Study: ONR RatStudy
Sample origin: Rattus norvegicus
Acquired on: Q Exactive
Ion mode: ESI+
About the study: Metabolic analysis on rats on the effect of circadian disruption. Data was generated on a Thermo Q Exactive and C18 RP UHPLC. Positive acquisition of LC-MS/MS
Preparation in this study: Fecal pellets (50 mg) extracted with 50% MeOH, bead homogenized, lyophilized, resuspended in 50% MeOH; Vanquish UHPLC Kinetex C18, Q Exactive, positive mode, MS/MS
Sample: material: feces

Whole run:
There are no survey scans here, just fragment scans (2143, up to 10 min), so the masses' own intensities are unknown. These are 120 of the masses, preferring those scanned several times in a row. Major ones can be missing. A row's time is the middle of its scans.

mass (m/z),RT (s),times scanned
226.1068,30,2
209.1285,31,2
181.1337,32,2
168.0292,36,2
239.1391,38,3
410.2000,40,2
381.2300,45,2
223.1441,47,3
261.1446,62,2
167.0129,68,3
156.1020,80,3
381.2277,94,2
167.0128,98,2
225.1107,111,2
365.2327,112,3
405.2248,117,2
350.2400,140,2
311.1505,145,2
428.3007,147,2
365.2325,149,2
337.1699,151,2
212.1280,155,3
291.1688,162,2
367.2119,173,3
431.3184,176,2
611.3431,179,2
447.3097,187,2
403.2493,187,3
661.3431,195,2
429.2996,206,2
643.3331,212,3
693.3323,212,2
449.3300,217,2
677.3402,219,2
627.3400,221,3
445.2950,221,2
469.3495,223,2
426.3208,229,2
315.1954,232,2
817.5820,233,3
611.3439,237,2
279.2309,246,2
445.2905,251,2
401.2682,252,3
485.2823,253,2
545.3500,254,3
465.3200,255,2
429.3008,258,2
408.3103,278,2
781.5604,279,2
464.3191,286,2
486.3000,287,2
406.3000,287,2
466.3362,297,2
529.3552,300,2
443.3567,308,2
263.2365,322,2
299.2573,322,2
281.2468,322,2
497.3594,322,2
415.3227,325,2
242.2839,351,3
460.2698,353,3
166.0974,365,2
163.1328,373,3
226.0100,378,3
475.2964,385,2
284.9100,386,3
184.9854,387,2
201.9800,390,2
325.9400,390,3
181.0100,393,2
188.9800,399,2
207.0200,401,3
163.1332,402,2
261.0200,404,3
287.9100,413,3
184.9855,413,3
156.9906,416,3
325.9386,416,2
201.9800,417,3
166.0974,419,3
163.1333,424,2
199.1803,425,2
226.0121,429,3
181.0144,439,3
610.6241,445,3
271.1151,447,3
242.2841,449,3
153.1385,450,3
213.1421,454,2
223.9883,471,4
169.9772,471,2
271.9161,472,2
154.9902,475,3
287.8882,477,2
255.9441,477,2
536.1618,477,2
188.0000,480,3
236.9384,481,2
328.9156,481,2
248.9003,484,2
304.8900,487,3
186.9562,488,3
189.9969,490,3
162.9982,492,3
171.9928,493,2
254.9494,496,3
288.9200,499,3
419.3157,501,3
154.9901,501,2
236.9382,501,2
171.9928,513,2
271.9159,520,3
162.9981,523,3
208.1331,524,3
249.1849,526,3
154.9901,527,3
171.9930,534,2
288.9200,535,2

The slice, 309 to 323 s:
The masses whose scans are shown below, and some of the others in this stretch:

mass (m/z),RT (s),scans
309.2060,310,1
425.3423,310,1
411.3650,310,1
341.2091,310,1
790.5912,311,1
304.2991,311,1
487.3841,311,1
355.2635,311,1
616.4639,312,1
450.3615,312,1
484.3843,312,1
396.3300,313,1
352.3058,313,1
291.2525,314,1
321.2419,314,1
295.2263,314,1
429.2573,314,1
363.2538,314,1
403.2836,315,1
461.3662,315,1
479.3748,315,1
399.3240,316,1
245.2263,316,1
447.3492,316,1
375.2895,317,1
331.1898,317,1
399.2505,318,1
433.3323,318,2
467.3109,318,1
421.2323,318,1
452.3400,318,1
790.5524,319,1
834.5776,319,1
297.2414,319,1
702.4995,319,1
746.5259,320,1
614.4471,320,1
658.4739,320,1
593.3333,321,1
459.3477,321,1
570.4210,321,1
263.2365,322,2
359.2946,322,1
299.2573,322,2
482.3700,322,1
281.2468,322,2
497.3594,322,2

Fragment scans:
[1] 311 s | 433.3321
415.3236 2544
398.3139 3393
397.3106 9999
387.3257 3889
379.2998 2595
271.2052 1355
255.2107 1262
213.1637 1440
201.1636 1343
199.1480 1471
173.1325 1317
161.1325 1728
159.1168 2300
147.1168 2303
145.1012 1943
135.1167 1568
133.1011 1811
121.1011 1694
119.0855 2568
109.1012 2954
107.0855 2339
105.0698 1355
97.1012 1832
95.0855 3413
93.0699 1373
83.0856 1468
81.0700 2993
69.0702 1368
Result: Composition C27H45O4+; not identified further. Class: Steroids and steroid derivatives.
Peak assignments:
  69.0702: C5H9+
  81.0700: C6H9+
  83.0856: C6H11+
  93.0699: C7H9+
  95.0855: C7H11+
  97.1012: C7H13+
  105.0698: C8H9+
  107.0855: C8H11+
  109.1012: C8H13+
  119.0855: C9H11+
  121.1011: C9H13+
  133.1011: C10H13+
  135.1167: C10H15+
  145.1012: C11H13+
  147.1168: C11H15+
  159.1168: C12H15+
  161.1325: C12H17+
  173.1325: C13H17+
  199.1480: C15H19+
  201.1636: C15H21+
  213.1637: C16H21+
  255.2107: C19H27+
  271.2052: C19H27O+
  379.2998: C27H39O+
  387.3257: C26H43O2+
  397.3106: C27H41O2+

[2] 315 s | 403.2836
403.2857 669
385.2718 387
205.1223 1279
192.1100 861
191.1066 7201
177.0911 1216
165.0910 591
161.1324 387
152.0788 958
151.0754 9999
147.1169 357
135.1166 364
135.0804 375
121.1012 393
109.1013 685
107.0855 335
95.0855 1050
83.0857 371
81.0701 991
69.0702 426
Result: Composition C25H39O4+; not identified further. Class: Prenol lipids.
Peak assignments:
  69.0702: C5H9+
  81.0701: C6H9+
  95.0855: C7H11+
  109.1013: C8H13+
  151.0754: C9H11O2+
  165.0910: C10H13O2+
  177.0911: C11H13O2+
  191.1066: C12H15O2+
  205.1223: C13H17O2+
  403.2857: precursor

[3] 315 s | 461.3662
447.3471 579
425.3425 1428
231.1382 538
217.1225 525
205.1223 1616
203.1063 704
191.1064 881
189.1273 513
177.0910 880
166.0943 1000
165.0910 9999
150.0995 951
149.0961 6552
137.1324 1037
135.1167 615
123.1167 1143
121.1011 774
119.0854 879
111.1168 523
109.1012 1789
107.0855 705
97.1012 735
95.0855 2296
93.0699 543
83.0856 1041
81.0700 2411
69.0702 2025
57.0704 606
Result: Candidate ion formulas, none certain: C26H53O4S+, score 0.40. Fragments with one fitting formula: 137.1324 C10H17+, 135.1167 C10H15+, 123.1167 C9H15+, 121.1011 C9H13+, 119.0854 C9H11+, 111.1168 C8H15+, 109.1012 C8H13+, 107.0855 C8H11+, 97.1012 C7H13+, 95.0855 C7H11+, 93.0699 C7H9+, 83.0856 C6H11+, 81.0700 C6H9+, 69.0702 C5H9+, 57.0704 C4H9+.

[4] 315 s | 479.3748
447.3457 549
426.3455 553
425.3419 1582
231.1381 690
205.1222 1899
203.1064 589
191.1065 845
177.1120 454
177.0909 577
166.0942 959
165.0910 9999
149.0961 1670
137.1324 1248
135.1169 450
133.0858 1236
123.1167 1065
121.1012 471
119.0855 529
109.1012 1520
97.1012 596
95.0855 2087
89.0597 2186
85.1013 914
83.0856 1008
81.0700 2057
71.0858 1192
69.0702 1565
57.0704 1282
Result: Tentatively Cc1c(C)c2c(c(C)c1O)CCC(C)(CCCC(C)CCCC(C)(O)CCC(O)C(C)(C)O)O2 or a related isomer (C29H50O5, [M+H]+). Class: Prenol lipids.
Peak assignments:
  57.0704: C4H9+
  69.0702: C5H9+
  71.0858: C5H11+
  81.0700: C6H9+
  83.0856: C6H11+
  85.1013: C6H13+
  95.0855: C7H11+
  97.1012: C7H13+
  109.1012: C8H13+
  119.0855: C9H11+
  121.1012: C9H13+
  123.1167: C9H15+
  135.1169: C10H15+
  137.1324: C10H17+
  149.0961: C10H13O+
  165.0910: C10H13O2+
  177.0909: C11H13O2+
  191.1065: C12H15O2+
  203.1064: C13H15O2+
  205.1222: C13H17O2+
  231.1381: C15H19O2+
  425.3419: C29H45O2+
  447.3457: C28H47O4+
Candidates for C29H50O5 [M+H]+, with the chance of each:
  0.12 Cc1c(C)c2c(c(C)c1O)CCC(C)(CCCC(C)CCCC(C)(O)CCC(O)C(C)(C)O)O2
  0.06 CCC(O)C(O)CCC(C)(O)CCCC(C)CCCC1(C)CCc2c(C)c(O)c(C)c(C)c2O1
  0.04 Cc1c(C)c2c(c(C)c1O)CCC(C)(CCCC(CO)CCCC(CO)CCCC(C)CO)O2
  0.78 not listed

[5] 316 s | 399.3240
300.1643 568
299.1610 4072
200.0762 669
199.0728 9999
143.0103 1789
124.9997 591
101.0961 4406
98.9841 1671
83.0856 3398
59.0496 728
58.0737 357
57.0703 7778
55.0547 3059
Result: Composition C27H43O2+; not identified further. Class: Steroids and steroid derivatives. A better scan would help confirm this.
Peak assignments:
  55.0547: C4H7+
  57.0703: C4H9+
  59.0496: C3H7O+
  83.0856: C6H11+
  101.0961: C6H13O+
Candidates for C27H42O2 [M+H]+, with the chance of each:
  0.15 CC(C)CCCC(C)C1CCC2C3CC=C4C(=O)C(O)=CCC4(C)C3CCC12C
  0.06 CC(C)CCCC(C)C1CCC2C3CC=C4CC(=O)C(=O)CC4(C)C3CCC12C
  0.04 CC(C)CCCC(C)C1CCC2C3=CC(=O)C4CC(=O)CCC4(C)C3CCC21C (in silico)
  0.03 C#CC(O)CCC(C)C1CCC2C3CC=C4CC(C)(O)CCC4(C)C3CCC12C
  0.72 not listed

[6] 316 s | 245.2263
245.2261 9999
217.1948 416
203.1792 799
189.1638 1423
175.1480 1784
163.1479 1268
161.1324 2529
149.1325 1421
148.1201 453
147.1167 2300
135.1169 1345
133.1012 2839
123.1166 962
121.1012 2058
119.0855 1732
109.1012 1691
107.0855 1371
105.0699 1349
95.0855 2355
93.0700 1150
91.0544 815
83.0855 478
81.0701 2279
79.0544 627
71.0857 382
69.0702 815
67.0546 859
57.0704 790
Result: Composition C18H29+; not identified further.
Peak assignments:
  57.0704: C4H9+
  67.0546: C5H7+
  69.0702: C5H9+
  71.0857: C5H11+
  79.0544: C6H7+
  81.0701: C6H9+
  83.0855: C6H11+
  91.0544: C7H7+
  93.0700: C7H9+
  95.0855: C7H11+
  105.0699: C8H9+
  107.0855: C8H11+
  109.1012: C8H13+
  119.0855: C9H11+
  121.1012: C9H13+
  123.1166: C9H15+
  133.1012: C10H13+
  135.1169: C10H15+
  147.1167: C11H15+
  149.1325: C11H17+
  161.1324: C12H17+
  163.1479: C12H19+
  175.1480: C13H19+
  189.1638: C14H21+
  203.1792: C15H23+
  217.1948: C16H25+
  245.2261: precursor

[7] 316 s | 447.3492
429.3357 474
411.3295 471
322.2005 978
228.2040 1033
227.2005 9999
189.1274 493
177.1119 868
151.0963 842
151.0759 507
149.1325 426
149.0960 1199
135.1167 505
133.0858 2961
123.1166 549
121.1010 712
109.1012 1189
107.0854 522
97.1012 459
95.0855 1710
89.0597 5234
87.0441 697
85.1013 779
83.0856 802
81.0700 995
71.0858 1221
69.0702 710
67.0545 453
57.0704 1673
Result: Best ion formula, uncertain: C28H47O4+. A better scan would help confirm this.
Peak assignments:
  57.0704: C4H9+
  67.0545: C5H7+
  69.0702: C5H9+
  71.0858: C5H11+
  81.0700: C6H9+
  83.0856: C6H11+
  85.1013: C6H13+
  87.0441: C4H7O2+
  95.0855: C7H11+
  97.1012: C7H13+
  107.0854: C8H11+
  109.1012: C8H13+
  121.1010: C9H13+
  123.1166: C9H15+
  135.1167: C10H15+
  149.0960: C10H13O+
  149.1325: C11H17+
  151.0759: C9H11O2+
  151.0963: C6H15O4+
  189.1274: C13H17O+
  227.2005: C14H27O2+
  429.3357: C28H45O3+

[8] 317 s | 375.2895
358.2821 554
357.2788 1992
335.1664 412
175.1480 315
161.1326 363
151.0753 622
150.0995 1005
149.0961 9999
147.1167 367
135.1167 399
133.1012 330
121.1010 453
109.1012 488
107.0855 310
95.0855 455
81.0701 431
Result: Best ion formula, uncertain: C24H39O3+.
Peak assignments:
  81.0701: C6H9+
  95.0855: C7H11+
  109.1012: C8H13+
  121.1010: C9H13+
  149.0961: C10H13O+
  151.0753: C9H11O2+
  357.2788: C24H37O2+

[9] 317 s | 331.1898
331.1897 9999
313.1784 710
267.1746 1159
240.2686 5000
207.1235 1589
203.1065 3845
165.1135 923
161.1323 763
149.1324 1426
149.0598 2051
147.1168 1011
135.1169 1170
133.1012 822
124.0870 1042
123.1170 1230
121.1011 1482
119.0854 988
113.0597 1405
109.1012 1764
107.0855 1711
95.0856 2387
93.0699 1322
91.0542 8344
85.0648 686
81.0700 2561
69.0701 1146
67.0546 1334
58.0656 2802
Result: Ion C20H27O4+, likely [M+H]+ of C20H26O4; structure open.
Peak assignments:
  67.0546: C5H7+
  69.0701: C5H9+
  81.0700: C6H9+
  85.0648: C5H9O+
  91.0542: C7H7+
  93.0699: C7H9+
  95.0856: C7H11+
  107.0855: C8H11+
  109.1012: C8H13+
  113.0597: C6H9O2+
  119.0854: C9H11+
  121.1011: C9H13+
  123.1170: C9H15+
  133.1012: C10H13+
  135.1169: C10H15+
  147.1168: C11H15+
  149.0598: C9H9O2+
  149.1324: C11H17+
  161.1323: C12H17+
  203.1065: C13H15O2+
  267.1746: C19H23O+
  313.1784: C20H25O3+
  331.1897: precursor

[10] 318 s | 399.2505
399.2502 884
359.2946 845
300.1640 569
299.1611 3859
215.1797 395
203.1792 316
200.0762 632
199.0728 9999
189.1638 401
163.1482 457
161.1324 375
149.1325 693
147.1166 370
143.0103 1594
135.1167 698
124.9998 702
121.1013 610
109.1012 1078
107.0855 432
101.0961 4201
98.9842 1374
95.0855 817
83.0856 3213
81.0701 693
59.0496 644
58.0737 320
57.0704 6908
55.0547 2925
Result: C18H39O7P, seen as [M+H]+; assigned to Tri(butoxyethyl)phosphate, CCCCOCCOP(=O)(OCCOCCCC)OCCOCCCC. Class: Organic phosphoric acids and derivatives.
Peak assignments:
  55.0547: C4H7+
  57.0704: C4H9+ from *CCCC
  59.0496: C3H7O+
  81.0701: C6H9+
  83.0856: C6H11+
  95.0855: C7H11+
  98.9842: H4O4P+
  101.0961: C6H13O+ from *CCOCCCC
  107.0855: C8H11+
  109.1012: C8H13+
  121.1013: C9H13+
  124.9998: C2H6O4P+
  135.1167: C10H15+
  143.0103: C2H8O5P+
  149.1325: C11H17+
  163.1482: C12H19+
  189.1638: C14H21+
  199.0728: C6H16O5P+
  299.1611: C12H28O6P+ from *OP(=O)(OCCOCCCC)OCCOCCCC
  399.2502: precursor
Candidates for C18H39O7P [M+H]+, with the chance of each:
  0.94 Tri(butoxyethyl)phosphate, CCCCOCCOP(=O)(OCCOCCCC)OCCOCCCC
  0.06 not listed

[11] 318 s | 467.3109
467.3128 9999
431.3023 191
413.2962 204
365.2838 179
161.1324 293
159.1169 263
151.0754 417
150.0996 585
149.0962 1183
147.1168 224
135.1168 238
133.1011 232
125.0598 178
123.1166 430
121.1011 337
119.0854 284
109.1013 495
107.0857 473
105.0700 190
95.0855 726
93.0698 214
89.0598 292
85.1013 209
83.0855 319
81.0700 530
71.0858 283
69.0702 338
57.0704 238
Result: Best ion formula, uncertain: C28H44NaO4+. This ion alone may not settle the call.
Peak assignments:
  57.0704: C4H9+
  69.0702: C5H9+
  71.0858: C5H11+
  81.0700: C6H9+
  83.0855: C6H11+
  85.1013: C6H13+
  93.0698: C7H9+
  95.0855: C7H11+
  105.0700: C8H9+
  107.0857: C8H11+
  109.1013: C8H13+
  119.0854: C9H11+
  121.1011: C9H13+
  123.1166: C9H15+
  125.0598: C7H9O2+
  133.1011: C10H13+
  135.1168: C10H15+
  147.1168: C11H15+
  149.0962: C10H13O+
  151.0754: C9H11O2+
  159.1169: C12H15+
  161.1324: C12H17+
  467.3128: precursor

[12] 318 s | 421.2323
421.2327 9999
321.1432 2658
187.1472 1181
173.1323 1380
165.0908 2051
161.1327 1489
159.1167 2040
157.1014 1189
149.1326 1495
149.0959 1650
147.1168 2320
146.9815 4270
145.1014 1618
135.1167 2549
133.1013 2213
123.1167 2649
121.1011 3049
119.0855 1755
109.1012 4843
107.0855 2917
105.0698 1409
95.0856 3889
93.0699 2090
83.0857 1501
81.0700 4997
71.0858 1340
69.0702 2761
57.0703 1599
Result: Elutes with scan 10, and the two masses fit one molecule, C18H39O7P, as [M+H]+ there and [M+Na]+ here. C18H39O7P, seen as [M+Na]+; assigned to Tri(butoxyethyl)phosphate, CCCCOCCOP(=O)(OCCOCCCC)OCCOCCCC. A better scan would help confirm this.
Peak assignments:
  57.0703: C4H9+ from *CCCC
  69.0702: C5H9+
  71.0858: C5H11+
  81.0700: C6H9+
  83.0857: C6H11+
  93.0699: C7H9+
  95.0856: C7H11+
  105.0698: C8H9+
  107.0855: C8H11+
  109.1012: C8H13+
  119.0855: C9H11+
  121.1011: C9H13+
  123.1167: C9H15+
  133.1013: C10H13+
  135.1167: C10H15+
  145.1014: C11H13+
  146.9815: C2H5NaO4P+
  147.1168: C11H15+
  149.0959: C10H13O+
  149.1326: C11H17+
  157.1014: C12H13+
  159.1167: C12H15+
  161.1327: C12H17+
  165.0908: C10H13O2+
  173.1323: C13H17+
  187.1472: C14H19+
  321.1432: C12H27NaO6P+
  421.2327: precursor
Candidates for C18H39O7P [M+Na]+, with the chance of each:
  0.93 Tri(butoxyethyl)phosphate, CCCCOCCOP(=O)(OCCOCCCC)OCCOCCCC
  0.07 not listed

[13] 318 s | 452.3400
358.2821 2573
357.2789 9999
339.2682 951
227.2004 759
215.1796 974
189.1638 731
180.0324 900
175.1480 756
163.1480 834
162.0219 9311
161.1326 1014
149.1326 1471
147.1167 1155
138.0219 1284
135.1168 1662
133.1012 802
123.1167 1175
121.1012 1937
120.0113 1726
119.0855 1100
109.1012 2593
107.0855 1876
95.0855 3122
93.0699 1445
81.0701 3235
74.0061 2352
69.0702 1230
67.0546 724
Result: Ion C26H46NO5+, likely [M+NH4]+ of C26H42O5; structure open. Class: Steroids and steroid derivatives.
Peak assignments:
  67.0546: C5H7+
  69.0702: C5H9+
  81.0701: C6H9+
  93.0699: C7H9+
  95.0855: C7H11+
  107.0855: C8H11+
  109.1012: C8H13+
  119.0855: C9H11+
  121.1012: C9H13+
  123.1167: C9H15+
  133.1012: C10H13+
  135.1168: C10H15+
  147.1167: C11H15+
  149.1326: C11H17+
  161.1326: C12H17+
  163.1480: C12H19+
  175.1480: C13H19+
  189.1638: C14H21+
  215.1796: C16H23+
  227.2004: C14H27O2+
  339.2682: C24H35O+
  357.2789: C24H37O2+
Candidates for C26H42O5 [M+NH4]+, with the chance of each:
  0.14 CC(=O)OC1CC2CC(O)CCC2(C)C2CCC3(C)C(C(C)CCC(=O)O)CCC3C12
  0.07 CC(=O)OC1CC2C(CCC3CC(O)CCC32C)C2CCC(C(C)CCC(=O)O)C12C
  0.03 CC(=O)OC1CCC2(C)C3CCC4(C)C(C(C)CCC(=O)O)CCC4C3CCC2(O)C1
  0.76 not listed

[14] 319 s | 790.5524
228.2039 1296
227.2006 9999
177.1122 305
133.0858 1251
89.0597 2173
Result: Likely CCCCCCCCCCCC(=O)OCCOCCOCCOCCOCCOCCOCCOCCOCCOCCOCCOCCOCCO or a close isomer (C38H76O15, [M+NH4]+). Class: Fatty Acyls.
Peak assignments:
  89.0597: C4H9O2+
  133.0858: C6H13O3+
  227.2006: C14H27O2+

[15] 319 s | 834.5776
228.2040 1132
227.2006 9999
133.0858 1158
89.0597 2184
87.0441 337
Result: Likely CCCCCCCCCCCC(=O)OCCOCCOCCOCCOCCOCCOCCOCCOCCOCCOCCOCCOCCOCCO or a close isomer (C40H80O16, [M+NH4]+). Class: Fatty Acyls.
Peak assignments:
  89.0597: C4H9O2+
  133.0858: C6H13O3+
  227.2006: C14H27O2+

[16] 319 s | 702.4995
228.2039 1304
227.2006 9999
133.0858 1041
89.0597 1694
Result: Likely CCCCCCCCCCCC(=O)OCCOCCOCCOCCOCCOCCOCCOCCOCCOCCOCCO or a close isomer (C34H68O13, [M+NH4]+). Class: Fatty Acyls.
Peak assignments:
  89.0597: C4H9O2+
  133.0858: C6H13O3+
  227.2006: C14H27O2+

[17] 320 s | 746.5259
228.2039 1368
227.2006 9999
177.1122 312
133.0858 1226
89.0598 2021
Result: Likely CCCCCCCCCCCC(=O)OCCOCCOCCOCCOCCOCCOCCOCCOCCOCCOCCOCCO or a close isomer (C36H72O14, [M+NH4]+). Class: Fatty Acyls.
Peak assignments:
  89.0598: C4H9O2+
  133.0858: C6H13O3+
  227.2006: C14H27O2+

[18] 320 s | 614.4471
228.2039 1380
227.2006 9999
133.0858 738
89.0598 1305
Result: Tentatively CCCCCCCCCCCC(=O)OCCOCCOCCOCCOCCOCCOCCOCCOCCO or a related isomer (C30H60O11, [M+NH4]+). Class: Fatty Acyls.
Peak assignments:
  89.0598: C4H9O2+
  133.0858: C6H13O3+
  227.2006: C14H27O2+

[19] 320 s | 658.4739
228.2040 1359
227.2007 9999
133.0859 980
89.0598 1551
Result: Tentatively CCCCCCCCCCCC(=O)OCCOCCOCCOCCOCCOCCOCCOCCOCCOCCO or a related isomer (C32H64O12, [M+NH4]+). Class: Fatty Acyls.
Peak assignments:
  89.0598: C4H9O2+
  133.0859: C6H13O3+
  227.2007: C14H27O2+

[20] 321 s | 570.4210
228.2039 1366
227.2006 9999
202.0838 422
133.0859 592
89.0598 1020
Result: Likely CCCCCCCCCCCC(=O)OCCOCCOCCOCCOCCOCCOCCOCCO or a close isomer (C28H56O10, [M+NH4]+). Class: Fatty Acyls.
Peak assignments:
  89.0598: C4H9O2+
  133.0859: C6H13O3+
  227.2006: C14H27O2+

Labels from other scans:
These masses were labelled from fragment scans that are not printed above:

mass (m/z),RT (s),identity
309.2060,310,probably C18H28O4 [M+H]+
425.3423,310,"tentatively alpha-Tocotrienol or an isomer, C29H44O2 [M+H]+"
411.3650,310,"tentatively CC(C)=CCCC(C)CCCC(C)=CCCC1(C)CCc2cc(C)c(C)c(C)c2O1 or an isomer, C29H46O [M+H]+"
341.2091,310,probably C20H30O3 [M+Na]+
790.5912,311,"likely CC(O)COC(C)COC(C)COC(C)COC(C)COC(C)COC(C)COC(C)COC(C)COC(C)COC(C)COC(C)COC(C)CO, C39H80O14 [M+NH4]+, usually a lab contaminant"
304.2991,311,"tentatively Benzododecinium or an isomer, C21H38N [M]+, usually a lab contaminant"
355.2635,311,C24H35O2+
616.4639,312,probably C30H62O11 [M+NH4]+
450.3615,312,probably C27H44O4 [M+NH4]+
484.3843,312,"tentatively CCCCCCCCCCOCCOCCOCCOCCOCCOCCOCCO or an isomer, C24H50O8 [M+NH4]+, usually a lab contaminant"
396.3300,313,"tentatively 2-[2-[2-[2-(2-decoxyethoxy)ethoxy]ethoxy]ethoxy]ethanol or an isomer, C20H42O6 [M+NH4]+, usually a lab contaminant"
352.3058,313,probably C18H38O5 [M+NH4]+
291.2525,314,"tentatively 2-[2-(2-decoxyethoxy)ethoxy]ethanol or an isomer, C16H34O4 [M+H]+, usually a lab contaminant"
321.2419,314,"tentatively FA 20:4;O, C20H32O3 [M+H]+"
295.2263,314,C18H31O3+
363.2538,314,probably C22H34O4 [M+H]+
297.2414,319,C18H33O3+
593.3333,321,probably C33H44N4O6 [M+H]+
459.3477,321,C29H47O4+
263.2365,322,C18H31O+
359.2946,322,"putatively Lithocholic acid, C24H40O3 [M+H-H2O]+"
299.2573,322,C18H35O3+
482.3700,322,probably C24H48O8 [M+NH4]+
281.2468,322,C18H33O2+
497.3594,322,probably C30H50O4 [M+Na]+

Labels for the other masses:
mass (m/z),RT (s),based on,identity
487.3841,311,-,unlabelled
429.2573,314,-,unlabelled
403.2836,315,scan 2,C25H39O4+
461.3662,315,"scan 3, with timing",probably [M+H-H2O]+ of the molecule that gives 479.3748 (C29H50O5)
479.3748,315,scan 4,"tentatively Cc1c(C)c2c(c(C)c1O)CCC(C)(CCCC(C)CCCC(C)(O)CCC(O)C(C)(C)O)O2 or an isomer, C29H50O5 [M+H]+"
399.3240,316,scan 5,probably C27H43O2+
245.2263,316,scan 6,C18H29+
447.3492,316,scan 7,tentatively C28H47O4+
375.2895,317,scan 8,tentatively C24H39O3+
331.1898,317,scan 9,probably C20H26O4 [M+H]+
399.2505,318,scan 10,"Tri(butoxyethyl)phosphate, C18H39O7P [M+H]+, usually a lab contaminant"
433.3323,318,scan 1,C27H45O4+
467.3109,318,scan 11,tentatively C28H44NaO4+
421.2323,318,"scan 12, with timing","probably [M+Na]+ of the molecule that gives 399.2505 (Tri(butoxyethyl)phosphate), usually a lab contaminant"
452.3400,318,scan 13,probably C26H42O5 [M+NH4]+
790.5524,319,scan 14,"likely CCCCCCCCCCCC(=O)OCCOCCOCCOCCOCCOCCOCCOCCOCCOCCOCCOCCOCCO or an isomer, C38H76O15 [M+NH4]+, usually a lab contaminant"
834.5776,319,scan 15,"likely CCCCCCCCCCCC(=O)OCCOCCOCCOCCOCCOCCOCCOCCOCCOCCOCCOCCOCCOCCO or an isomer, C40H80O16 [M+NH4]+, usually a lab contaminant"
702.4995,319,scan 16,"likely CCCCCCCCCCCC(=O)OCCOCCOCCOCCOCCOCCOCCOCCOCCOCCOCCO or an isomer, C34H68O13 [M+NH4]+, usually a lab contaminant"
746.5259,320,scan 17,"likely CCCCCCCCCCCC(=O)OCCOCCOCCOCCOCCOCCOCCOCCOCCOCCOCCOCCO or an isomer, C36H72O14 [M+NH4]+, usually a lab contaminant"
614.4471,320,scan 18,"tentatively CCCCCCCCCCCC(=O)OCCOCCOCCOCCOCCOCCOCCOCCOCCO or an isomer, C30H60O11 [M+NH4]+, usually a lab contaminant"
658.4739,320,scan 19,"tentatively CCCCCCCCCCCC(=O)OCCOCCOCCOCCOCCOCCOCCOCCOCCOCCO or an isomer, C32H64O12 [M+NH4]+, usually a lab contaminant"
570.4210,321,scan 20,"likely CCCCCCCCCCCC(=O)OCCOCCOCCOCCOCCOCCOCCOCCO or an isomer, C28H56O10 [M+NH4]+, usually a lab contaminant"

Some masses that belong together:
- At 315 s, 2 masses probably come from one molecule, tentatively Cc1c(C)c2c(c(C)c1O)CCC(C)(CCCC(C)CCCC(C)(O)CCC(O)C(C)(C)O)O2 or an isomer (C29H50O5): 479.3748 [M+H]+ and 461.3662 [M+H-H2O]+.
- At 318 s, 2 masses probably come from one molecule, Tri(butoxyethyl)phosphate (C18H39O7P), usually a lab contaminant: 399.2505 [M+H]+ and 421.2323 [M+Na]+.